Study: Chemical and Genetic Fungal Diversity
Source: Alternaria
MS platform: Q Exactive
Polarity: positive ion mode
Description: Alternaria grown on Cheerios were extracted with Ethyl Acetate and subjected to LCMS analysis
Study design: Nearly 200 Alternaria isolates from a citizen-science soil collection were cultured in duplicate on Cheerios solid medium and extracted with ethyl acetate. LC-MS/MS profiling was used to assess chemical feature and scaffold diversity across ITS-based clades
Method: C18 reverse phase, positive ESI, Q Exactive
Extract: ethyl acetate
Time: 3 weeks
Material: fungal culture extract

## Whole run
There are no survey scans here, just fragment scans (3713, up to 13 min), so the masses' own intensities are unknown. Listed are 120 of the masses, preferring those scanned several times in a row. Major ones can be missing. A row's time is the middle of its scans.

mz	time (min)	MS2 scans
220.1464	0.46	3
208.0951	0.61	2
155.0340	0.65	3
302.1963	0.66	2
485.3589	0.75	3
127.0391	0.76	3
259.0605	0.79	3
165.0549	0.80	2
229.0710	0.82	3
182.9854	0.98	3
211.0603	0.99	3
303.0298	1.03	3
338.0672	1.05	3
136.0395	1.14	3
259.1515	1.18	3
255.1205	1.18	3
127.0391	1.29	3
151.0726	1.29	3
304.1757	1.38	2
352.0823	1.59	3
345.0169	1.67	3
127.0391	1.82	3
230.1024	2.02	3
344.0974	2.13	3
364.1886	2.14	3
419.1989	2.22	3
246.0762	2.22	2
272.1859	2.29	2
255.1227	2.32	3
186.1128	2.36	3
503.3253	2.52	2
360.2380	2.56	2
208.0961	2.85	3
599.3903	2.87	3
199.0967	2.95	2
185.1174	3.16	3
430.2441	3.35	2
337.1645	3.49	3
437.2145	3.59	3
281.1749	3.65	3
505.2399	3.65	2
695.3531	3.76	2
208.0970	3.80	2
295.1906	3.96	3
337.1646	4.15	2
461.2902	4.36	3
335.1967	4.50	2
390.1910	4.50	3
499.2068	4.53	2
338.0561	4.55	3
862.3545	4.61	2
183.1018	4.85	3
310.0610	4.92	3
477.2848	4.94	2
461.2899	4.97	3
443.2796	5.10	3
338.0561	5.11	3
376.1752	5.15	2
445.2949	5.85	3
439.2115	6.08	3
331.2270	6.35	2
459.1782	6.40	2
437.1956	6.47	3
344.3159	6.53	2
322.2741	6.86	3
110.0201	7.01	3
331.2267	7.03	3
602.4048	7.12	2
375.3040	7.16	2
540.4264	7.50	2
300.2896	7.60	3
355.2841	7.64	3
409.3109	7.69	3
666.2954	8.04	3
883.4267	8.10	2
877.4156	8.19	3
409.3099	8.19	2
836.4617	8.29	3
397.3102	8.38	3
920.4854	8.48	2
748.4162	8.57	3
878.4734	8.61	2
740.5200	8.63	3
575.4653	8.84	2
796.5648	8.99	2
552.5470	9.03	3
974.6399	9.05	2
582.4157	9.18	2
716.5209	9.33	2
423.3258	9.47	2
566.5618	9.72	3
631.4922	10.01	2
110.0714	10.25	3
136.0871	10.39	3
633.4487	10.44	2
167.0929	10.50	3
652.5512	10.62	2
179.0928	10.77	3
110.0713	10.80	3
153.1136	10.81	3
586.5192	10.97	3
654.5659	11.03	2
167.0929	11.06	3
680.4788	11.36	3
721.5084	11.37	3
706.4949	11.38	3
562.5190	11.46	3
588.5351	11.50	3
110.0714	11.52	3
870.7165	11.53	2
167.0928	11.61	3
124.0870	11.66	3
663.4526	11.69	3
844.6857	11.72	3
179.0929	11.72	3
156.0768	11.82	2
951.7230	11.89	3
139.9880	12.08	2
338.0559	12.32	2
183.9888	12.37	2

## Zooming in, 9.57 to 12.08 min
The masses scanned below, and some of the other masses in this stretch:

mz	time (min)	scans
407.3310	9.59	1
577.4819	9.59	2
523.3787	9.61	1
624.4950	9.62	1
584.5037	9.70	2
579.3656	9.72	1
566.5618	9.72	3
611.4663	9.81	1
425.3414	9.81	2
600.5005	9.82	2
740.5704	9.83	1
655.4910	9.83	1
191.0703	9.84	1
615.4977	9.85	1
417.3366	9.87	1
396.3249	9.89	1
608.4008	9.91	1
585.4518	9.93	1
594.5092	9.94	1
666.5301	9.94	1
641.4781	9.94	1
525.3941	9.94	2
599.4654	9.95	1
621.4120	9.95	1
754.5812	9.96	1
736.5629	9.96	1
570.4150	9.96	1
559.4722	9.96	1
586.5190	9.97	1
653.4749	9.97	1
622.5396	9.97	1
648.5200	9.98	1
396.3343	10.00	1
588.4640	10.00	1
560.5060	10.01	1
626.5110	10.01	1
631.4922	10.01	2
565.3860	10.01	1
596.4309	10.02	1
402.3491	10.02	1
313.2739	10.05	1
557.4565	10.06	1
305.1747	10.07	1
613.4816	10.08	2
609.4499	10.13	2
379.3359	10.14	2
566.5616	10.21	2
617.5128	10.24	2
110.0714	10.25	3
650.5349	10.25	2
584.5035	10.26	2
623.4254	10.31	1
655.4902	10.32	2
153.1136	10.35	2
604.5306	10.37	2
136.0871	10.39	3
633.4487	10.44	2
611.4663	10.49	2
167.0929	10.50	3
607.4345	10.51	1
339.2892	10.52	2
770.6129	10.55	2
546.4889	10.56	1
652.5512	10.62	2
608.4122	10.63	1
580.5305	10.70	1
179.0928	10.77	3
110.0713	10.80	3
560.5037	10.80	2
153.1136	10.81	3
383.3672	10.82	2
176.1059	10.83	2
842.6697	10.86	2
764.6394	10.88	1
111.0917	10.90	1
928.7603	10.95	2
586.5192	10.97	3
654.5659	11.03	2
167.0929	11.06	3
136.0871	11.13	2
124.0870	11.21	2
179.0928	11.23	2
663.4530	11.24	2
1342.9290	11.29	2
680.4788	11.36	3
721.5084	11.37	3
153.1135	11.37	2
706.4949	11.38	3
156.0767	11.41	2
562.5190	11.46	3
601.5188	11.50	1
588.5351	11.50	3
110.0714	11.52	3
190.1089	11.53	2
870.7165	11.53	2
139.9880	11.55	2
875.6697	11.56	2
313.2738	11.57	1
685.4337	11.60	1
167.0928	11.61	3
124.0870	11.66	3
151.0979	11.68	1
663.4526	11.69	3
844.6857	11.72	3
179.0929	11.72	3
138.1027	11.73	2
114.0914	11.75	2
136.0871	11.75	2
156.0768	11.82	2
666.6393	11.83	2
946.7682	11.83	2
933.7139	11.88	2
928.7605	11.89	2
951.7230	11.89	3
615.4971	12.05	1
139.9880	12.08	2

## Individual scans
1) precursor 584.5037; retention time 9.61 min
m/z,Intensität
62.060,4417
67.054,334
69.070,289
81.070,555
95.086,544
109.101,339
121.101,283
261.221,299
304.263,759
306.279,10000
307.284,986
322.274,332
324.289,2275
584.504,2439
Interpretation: Ion C38H66NO3+, likely [M+H]+ of C38H65NO3; structure open. Estimated probability 0.71.
Candidates for C38H65NO3 [M+H]+, with the chance of each: CCC=CCC=CCC=CCCCCCCCC(=O)OCCNC(=O)CCCCCCCC=CCC=CCCCCC (in silico) (0.10); CCC=CCC=CCC=CCCCCCCCC(=O)N(CCO)C(=O)CCCCCCCC=CCC=CCCCCC (in silico) (0.05); something else (0.85)

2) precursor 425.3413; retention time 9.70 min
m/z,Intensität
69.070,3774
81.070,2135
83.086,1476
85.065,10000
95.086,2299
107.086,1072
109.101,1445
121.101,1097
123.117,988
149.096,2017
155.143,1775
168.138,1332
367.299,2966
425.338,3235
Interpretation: Tentative composition C29H45O2+. Estimated probability 0.77.

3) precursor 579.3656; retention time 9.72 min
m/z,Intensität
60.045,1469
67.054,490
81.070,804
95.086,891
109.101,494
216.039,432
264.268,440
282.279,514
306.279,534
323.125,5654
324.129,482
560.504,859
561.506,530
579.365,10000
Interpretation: Tentative composition C34H52NaO6+. Estimated probability 0.84.

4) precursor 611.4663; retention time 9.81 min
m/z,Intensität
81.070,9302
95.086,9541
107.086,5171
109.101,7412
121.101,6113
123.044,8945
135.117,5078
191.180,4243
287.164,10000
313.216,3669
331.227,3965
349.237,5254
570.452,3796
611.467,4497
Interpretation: Tentative composition C39H63O5+. This ion alone may not settle the call. Estimated probability 0.78.

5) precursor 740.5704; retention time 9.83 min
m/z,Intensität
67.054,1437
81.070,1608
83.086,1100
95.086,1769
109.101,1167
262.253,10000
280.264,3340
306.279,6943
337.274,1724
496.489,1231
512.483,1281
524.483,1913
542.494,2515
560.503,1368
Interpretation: Probably HexCer 36:3;O3, C42H77NO9, as [M+H]+. Estimated probability 0.83.

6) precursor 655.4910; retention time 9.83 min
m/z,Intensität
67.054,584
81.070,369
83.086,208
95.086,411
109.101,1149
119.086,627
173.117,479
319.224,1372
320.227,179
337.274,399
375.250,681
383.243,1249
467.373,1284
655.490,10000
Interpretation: Tentative composition C39H68NaO6+.

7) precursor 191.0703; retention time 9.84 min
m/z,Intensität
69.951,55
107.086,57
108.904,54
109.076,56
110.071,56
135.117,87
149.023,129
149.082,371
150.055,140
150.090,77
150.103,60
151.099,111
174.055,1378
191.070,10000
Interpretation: Composition C11H11O3+; not identified further. A better scan would help confirm this.

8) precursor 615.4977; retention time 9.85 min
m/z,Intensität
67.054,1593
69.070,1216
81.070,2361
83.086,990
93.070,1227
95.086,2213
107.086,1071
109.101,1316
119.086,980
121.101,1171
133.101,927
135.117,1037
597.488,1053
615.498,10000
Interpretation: Composition C39H67O5+; not identified further. Estimated probability 0.99. Likely class: Glycerolipids.

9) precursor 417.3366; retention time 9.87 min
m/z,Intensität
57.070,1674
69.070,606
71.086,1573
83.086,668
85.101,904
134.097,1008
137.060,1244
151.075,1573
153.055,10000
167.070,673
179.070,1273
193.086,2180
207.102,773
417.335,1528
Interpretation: Composition C27H45O3+; not identified further. Estimated probability 1.00.

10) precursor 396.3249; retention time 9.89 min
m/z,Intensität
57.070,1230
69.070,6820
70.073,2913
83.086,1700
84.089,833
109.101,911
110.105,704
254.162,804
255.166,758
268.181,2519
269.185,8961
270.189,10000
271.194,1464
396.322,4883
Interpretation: Fragments with one fitting formula: 109.101 C8H13+, 83.086 C6H11+, 69.070 C5H9+, 57.070 C4H9+.

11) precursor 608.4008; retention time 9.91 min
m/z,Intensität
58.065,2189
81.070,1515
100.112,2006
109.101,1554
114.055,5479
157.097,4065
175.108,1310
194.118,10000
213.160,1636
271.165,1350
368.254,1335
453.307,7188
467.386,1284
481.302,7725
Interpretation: Fragments with one fitting formula: 157.097 C7H13N2O2+, 114.055 C5H8NO2+, 109.101 C8H13+, 100.112 C6H14N+, 58.065 C3H8N+. Tentative formulas, best first: C31H54N5O7+ 0.23.

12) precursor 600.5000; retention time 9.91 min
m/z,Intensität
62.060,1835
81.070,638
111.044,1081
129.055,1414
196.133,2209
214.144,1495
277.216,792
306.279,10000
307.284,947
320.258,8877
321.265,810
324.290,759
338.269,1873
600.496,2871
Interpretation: Fragments with one fitting formula: 129.055 C6H9O3+, 111.044 C6H7O2+, 81.070 C6H9+, 62.060 C2H8NO+. Tentative formulas, best first: C38H66NO4+ 0.27.

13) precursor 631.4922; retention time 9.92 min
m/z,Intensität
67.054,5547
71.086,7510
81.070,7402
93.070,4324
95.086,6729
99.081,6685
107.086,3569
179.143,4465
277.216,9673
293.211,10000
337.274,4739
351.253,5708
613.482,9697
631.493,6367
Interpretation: Composition C39H67O6+; not identified further. Estimated probability 0.97. Likely class: Glycerolipids.

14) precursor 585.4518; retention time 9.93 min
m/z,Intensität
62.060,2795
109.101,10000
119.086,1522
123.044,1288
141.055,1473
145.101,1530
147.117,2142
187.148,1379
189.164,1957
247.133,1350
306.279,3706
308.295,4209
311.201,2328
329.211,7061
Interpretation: Ion C37H61O5+, likely [M+H]+ of C37H60O5; structure open. Estimated probability 0.76.

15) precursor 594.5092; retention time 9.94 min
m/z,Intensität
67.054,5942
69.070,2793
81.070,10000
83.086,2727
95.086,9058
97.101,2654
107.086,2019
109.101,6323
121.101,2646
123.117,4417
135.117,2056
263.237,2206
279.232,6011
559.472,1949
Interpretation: Ion C36H68NO5+, likely [M+NH4]+ of C36H64O5; structure open. Estimated probability 0.87.

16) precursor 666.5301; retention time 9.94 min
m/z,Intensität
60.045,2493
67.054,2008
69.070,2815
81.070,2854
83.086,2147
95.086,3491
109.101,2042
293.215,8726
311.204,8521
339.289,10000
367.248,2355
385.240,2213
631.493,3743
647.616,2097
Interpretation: Losses from the precursor: H2O + NH3 to 631.493. Tentative composition C39H72NO7+. A better scan would help confirm this. Estimated probability 0.69.

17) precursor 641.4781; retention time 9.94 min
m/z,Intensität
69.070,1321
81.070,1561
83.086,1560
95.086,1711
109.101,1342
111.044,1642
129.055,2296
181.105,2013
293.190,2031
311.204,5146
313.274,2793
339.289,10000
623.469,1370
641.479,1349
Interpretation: Tentative composition C40H65O6+. This ion alone may not settle the call. Estimated probability 0.70.

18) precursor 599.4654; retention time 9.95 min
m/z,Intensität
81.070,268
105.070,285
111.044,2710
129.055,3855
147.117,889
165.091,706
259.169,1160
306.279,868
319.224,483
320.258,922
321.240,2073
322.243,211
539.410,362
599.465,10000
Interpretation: Appears at about the same time as scan 15, and together they fit one molecule, C36H64O5, as [M+NH4]+ there and [M+Na]+ here. That would make the ion C36H64NaO5+.

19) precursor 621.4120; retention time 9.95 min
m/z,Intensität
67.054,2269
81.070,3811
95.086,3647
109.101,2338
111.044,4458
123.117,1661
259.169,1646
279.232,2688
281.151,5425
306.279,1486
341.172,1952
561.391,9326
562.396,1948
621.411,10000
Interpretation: Losses from the precursor: C2H4O2 to 561.391. Tentative composition C37H58NaO6+. This ion alone may not settle the call. Estimated probability 0.57.

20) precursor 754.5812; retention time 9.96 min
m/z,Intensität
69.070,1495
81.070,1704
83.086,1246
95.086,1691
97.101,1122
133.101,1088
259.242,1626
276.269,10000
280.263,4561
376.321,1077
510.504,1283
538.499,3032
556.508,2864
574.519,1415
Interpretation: Ion C43H80NO9+, likely [M+H]+ of C43H79NO9; structure open. Estimated probability 0.91.

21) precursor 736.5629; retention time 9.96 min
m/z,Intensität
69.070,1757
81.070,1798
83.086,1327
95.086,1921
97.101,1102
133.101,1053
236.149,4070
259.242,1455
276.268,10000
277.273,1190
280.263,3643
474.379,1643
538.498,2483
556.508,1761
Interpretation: Fragments with one fitting formula: 97.101 C7H13+, 95.086 C7H11+, 83.086 C6H11+, 81.070 C6H9+, 69.070 C5H9+. Tentative formulas, best first: C43H79NO6P+ 0.45.

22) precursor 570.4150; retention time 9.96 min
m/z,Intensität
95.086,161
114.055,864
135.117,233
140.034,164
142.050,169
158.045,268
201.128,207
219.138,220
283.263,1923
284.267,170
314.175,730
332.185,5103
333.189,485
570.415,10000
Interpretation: Ion C35H56NO5+, likely [M+H]+ of C35H55NO5; structure open. Estimated probability 0.80.
Candidates for C35H55NO5 [M+H]+, with the chance of each: CCCCCCCCCCCCCCCC(=O)OCCNc1cc(C2C(C)C=CC3CCCCC32)oc(=O)c1C=O (in silico) (0.09); CCCCCCCCCCCCCCCC(=O)OCCNC=C1C(=O)C=C(C2C(C)C=CC3CCCCC32)OC1=O (in silico) (0.04); something else (0.87)

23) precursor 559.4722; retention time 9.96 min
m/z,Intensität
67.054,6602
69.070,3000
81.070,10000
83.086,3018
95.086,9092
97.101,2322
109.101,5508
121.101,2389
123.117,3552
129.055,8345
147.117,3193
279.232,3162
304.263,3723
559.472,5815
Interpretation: Comes out with scan 15, and the two masses fit one molecule, C36H64O5, as [M+NH4]+ there and [M+H-H2O]+ here. The ion is then C36H63O4+.

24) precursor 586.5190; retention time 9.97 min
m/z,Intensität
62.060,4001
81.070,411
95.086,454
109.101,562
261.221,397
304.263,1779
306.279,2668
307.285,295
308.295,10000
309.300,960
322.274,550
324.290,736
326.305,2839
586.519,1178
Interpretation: Tentative composition C38H68NO3+. Estimated probability 0.78.

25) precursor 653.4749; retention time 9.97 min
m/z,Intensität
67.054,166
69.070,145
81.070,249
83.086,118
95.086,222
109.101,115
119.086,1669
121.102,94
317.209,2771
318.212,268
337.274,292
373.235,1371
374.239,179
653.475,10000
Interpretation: Tentative composition C39H66NaO6+.

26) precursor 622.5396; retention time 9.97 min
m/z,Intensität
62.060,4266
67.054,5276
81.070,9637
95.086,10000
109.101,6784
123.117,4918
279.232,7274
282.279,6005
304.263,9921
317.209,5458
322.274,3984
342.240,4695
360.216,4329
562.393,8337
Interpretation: Tentative composition C38H72NO5+. A better scan would help confirm this. Estimated probability 0.74.

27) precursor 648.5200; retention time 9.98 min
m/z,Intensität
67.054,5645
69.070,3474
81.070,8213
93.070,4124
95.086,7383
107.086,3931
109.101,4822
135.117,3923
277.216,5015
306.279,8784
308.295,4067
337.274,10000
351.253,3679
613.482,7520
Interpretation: Losses from the precursor: H2O + NH3 to 613.482. Tentative composition C39H70NO6+. Estimated probability 0.85.

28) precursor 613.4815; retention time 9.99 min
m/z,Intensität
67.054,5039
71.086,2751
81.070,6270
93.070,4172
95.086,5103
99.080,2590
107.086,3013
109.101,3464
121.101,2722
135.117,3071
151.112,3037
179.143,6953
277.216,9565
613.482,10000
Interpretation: Tentative composition C39H65O5+. This ion alone may not settle the call. Estimated probability 0.86.

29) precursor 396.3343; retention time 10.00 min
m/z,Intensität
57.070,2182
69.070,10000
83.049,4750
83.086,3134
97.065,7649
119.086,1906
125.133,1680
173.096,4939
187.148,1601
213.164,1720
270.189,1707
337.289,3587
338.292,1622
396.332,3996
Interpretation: Fragments with one fitting formula: 97.065 C6H9O+, 83.086 C6H11+, 83.049 C5H7O+, 69.070 C5H9+, 57.070 C4H9+.

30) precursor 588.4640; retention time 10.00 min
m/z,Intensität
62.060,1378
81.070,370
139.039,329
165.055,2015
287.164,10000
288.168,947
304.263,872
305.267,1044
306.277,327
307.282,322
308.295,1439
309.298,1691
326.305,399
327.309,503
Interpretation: Ion C36H62NO5+, likely [M+NH4]+ of C36H58O5; structure open. Estimated probability 0.87.

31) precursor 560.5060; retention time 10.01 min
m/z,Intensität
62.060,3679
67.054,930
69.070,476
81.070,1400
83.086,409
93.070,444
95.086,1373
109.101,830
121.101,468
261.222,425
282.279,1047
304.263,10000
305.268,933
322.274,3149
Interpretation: Tentative composition C36H66NO3+. A better scan would help confirm this. Estimated probability 0.60.

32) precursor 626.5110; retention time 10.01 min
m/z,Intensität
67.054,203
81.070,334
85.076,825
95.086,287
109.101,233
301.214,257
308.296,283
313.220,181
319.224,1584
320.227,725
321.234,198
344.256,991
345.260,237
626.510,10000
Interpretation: Fragments with one fitting formula: 109.101 C8H13+, 95.086 C7H11+, 85.076 C4H9N2+, 81.070 C6H9+, 67.054 C5H7+.

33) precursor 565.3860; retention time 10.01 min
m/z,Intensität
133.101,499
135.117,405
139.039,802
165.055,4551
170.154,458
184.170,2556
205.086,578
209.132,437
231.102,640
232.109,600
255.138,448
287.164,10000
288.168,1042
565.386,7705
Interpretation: Tentative composition C34H54NaO5+. This ion alone may not settle the call. Estimated probability 0.50.

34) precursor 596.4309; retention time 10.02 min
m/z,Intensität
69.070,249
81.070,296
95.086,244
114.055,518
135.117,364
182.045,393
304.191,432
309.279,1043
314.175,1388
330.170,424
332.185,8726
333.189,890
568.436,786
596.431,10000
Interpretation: Ion C37H58NO5+, likely [M+H]+ of C37H57NO5; structure open. Estimated probability 0.76.
Candidates for C37H57NO5 [M+H]+, with the chance of each: CCCCCCCCC=CCCCCCCCC(=O)OCCNc1cc(C2C(C)C=CC3CCCCC32)oc(=O)c1C=O (in silico) (0.09); CCCCCCCCC=CCCCCCCCC(=O)OCCNC=C1C(=O)C=C(C2C(C)C=CC3CCCCC32)OC1=O (in silico) (0.04); something else (0.87)

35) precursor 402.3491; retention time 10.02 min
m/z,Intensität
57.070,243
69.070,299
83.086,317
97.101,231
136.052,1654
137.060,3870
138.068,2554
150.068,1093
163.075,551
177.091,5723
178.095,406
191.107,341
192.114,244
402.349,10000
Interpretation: Fragments with one fitting formula: 137.060 C8H9O2+, 83.086 C6H11+, 69.070 C5H9+.

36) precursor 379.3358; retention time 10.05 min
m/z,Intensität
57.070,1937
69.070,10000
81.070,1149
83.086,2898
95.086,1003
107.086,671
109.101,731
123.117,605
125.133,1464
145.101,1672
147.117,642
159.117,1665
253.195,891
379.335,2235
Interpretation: Composition C28H43+; not identified further. Estimated probability 1.00. Likely class: Steroids and steroid derivatives.
Candidates, with the chance of each: Ergosterol, CC(C)C(C)C=CC(C)C1CCC2C3=CC=C4CC(O)CCC4(C)C3CCC21C as [M+H-H2O]+ (0.26); CC(C)C(C)C=CC(C)C1CCC2C3C(O)C=C4CC(O)CCC4(C)C3CCC12C as [M+H-2H2O]+ (0.08); CC1=C(C=CC2=CCCC3(C)C2CCC3C(C)C=CC(C)C(C)C)CC(O)CC1 as [M+H-H2O]+ (0.04); ergosta-7,22-diene-3beta,6beta-diol, CC(C)C(C)C=CC(C)C1CCC2C3=CC(O)C4CC(O)CCC4(C)C3CCC21C as [M+H-2H2O]+ (0.03); something else (0.59)

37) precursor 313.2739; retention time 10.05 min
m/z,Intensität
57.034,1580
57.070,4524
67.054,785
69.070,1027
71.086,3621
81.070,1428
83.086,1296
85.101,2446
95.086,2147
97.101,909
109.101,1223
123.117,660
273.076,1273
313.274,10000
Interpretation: Composition C19H37O3+; not identified further. Estimated probability 1.00. Likely class: Glycerolipids.

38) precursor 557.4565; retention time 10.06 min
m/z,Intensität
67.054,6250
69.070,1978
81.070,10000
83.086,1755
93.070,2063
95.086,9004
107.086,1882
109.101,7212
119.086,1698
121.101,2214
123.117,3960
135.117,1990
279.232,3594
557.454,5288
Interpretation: Composition C36H61O4+; not identified further. Estimated probability 1.00. Likely class: Fatty Acyls.

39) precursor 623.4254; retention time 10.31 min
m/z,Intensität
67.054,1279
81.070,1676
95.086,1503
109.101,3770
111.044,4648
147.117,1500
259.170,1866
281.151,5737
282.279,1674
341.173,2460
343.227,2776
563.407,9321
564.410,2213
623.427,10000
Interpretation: Fragments with one fitting formula: 147.117 C11H15+, 111.044 C6H7O2+, 109.101 C8H13+, 95.086 C7H11+, 81.070 C6H9+.

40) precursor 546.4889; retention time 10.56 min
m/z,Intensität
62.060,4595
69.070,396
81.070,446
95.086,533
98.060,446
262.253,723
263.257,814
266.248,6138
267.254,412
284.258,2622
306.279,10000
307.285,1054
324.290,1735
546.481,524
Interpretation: Tentative composition C35H64NO3+. Estimated probability 0.81.

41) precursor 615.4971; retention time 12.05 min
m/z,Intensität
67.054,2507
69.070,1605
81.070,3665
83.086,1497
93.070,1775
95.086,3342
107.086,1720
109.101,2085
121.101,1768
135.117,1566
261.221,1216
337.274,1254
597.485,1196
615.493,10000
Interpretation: Losses from the precursor: H2O to 597.485. Fragments with one fitting formula: 109.101 C8H13+, 95.086 C7H11+, 93.070 C7H9+, 81.070 C6H9+, 67.054 C5H7+.

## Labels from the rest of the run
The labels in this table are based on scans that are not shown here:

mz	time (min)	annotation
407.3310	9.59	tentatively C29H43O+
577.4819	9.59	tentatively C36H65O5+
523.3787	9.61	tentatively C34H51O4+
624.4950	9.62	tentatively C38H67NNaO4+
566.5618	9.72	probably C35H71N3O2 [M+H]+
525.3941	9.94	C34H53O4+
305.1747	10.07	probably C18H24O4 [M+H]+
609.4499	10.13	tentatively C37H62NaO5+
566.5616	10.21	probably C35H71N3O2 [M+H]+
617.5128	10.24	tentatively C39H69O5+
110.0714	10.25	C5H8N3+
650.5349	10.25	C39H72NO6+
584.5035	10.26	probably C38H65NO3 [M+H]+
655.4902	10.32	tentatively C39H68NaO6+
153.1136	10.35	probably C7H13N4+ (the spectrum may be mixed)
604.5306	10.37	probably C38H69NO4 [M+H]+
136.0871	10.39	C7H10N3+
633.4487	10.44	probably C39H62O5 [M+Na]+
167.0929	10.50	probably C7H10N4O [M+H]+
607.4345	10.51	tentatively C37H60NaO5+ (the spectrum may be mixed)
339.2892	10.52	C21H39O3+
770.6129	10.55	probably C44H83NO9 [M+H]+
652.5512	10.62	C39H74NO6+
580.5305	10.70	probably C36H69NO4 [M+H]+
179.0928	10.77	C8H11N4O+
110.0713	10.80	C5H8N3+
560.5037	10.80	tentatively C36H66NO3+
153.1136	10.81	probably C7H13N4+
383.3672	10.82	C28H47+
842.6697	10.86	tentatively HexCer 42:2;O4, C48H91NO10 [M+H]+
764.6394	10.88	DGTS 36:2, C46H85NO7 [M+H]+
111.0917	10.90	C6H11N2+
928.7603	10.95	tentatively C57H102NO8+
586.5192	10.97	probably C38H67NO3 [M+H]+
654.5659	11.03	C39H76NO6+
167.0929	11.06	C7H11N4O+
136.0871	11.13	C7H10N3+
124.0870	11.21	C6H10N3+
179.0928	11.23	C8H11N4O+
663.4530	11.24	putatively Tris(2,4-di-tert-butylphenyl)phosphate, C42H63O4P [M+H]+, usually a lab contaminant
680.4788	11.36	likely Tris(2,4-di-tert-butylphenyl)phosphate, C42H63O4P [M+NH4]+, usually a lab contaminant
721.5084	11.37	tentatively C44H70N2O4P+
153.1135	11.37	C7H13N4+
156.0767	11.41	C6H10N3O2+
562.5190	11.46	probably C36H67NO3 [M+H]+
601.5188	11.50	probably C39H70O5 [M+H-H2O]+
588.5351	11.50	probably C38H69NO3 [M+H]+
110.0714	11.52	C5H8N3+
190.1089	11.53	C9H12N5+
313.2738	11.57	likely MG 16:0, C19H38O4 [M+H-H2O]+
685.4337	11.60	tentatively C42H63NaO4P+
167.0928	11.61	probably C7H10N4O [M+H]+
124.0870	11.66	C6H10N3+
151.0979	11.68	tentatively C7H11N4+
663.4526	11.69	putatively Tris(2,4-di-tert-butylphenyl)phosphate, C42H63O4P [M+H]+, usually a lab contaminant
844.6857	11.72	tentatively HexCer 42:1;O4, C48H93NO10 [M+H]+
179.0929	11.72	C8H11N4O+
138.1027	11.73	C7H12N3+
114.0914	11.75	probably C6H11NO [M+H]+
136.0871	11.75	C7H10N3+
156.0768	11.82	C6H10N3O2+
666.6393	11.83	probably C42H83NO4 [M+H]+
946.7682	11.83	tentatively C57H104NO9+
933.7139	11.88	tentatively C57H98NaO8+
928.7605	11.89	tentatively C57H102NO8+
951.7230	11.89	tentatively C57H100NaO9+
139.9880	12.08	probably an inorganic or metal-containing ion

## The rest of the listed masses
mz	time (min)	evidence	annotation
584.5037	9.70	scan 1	probably C38H65NO3 [M+H]+
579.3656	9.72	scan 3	tentatively C34H52NaO6+
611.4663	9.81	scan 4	tentatively C39H63O5+
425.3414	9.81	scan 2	tentatively C29H45O2+
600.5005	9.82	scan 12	unknown
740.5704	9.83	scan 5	likely HexCer 36:3;O3, C42H77NO9 [M+H]+
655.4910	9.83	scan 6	tentatively C39H68NaO6+
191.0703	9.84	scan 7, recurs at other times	probably C11H11O3+ (perhaps background, or a peak's tail)
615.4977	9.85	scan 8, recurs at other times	C39H67O5+ (perhaps background, or a peak's tail)
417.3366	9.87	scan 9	C27H45O3+
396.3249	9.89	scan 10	unknown
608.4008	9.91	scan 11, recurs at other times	unknown (perhaps background, or a peak's tail)
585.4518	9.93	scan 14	probably C37H60O5 [M+H]+
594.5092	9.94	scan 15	probably C36H64O5 [M+NH4]+
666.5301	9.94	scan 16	tentatively C39H72NO7+
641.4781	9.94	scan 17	tentatively C40H65O6+
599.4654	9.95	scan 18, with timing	probably [M+Na]+ of the molecule that gives 594.5092 (C36H64O5)
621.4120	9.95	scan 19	tentatively C37H58NaO6+
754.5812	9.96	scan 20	probably C43H79NO9 [M+H]+
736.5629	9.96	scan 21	unknown
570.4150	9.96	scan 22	probably C35H55NO5 [M+H]+
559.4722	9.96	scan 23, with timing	probably [M+H-H2O]+ of the molecule that gives 594.5092 (C36H64O5)
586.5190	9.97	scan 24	tentatively C38H68NO3+
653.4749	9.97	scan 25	tentatively C39H66NaO6+
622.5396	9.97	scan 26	tentatively C38H72NO5+
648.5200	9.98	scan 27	tentatively C39H70NO6+
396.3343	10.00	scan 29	unknown
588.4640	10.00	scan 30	probably C36H58O5 [M+NH4]+
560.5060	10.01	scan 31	tentatively C36H66NO3+
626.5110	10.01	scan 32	unknown
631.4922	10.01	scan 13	C39H67O6+
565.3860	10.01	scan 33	tentatively C34H54NaO5+
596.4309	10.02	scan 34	probably C37H57NO5 [M+H]+
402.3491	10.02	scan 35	unknown
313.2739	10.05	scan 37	C19H37O3+
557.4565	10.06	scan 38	C36H61O4+
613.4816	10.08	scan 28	tentatively C39H65O5+
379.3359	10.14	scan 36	C28H43+
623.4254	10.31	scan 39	unknown
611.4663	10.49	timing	probably [M+H]+ of the molecule that gives 633.4487 (C39H62O5)
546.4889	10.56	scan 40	tentatively C35H64NO3+
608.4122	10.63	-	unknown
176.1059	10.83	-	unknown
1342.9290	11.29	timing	probably [2M+NH4]+ of the molecule that gives 663.4530 (putatively Tris(2,4-di-tert-butylphenyl)phosphate), usually a lab contaminant
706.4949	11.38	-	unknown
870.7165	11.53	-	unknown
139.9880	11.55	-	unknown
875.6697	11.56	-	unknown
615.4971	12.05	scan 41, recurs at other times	unknown (perhaps background, or a peak's tail)

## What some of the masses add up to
- At 9.94 min, 3 masses probably come from one molecule, C36H64O5: 594.5092 [M+NH4]+, 599.4654 [M+Na]+ and 559.4722 [M+H-H2O]+.
- At 10.44 min, 2 masses probably come from one molecule, C39H62O5: 633.4487 [M+Na]+ and 611.4663 [M+H]+.
- At 11.24 min, 2 masses probably come from one molecule, putatively Tris(2,4-di-tert-butylphenyl)phosphate (C42H63O4P), usually a lab contaminant: 663.4530 [M+H]+ and 1342.9290 [2M+NH4]+.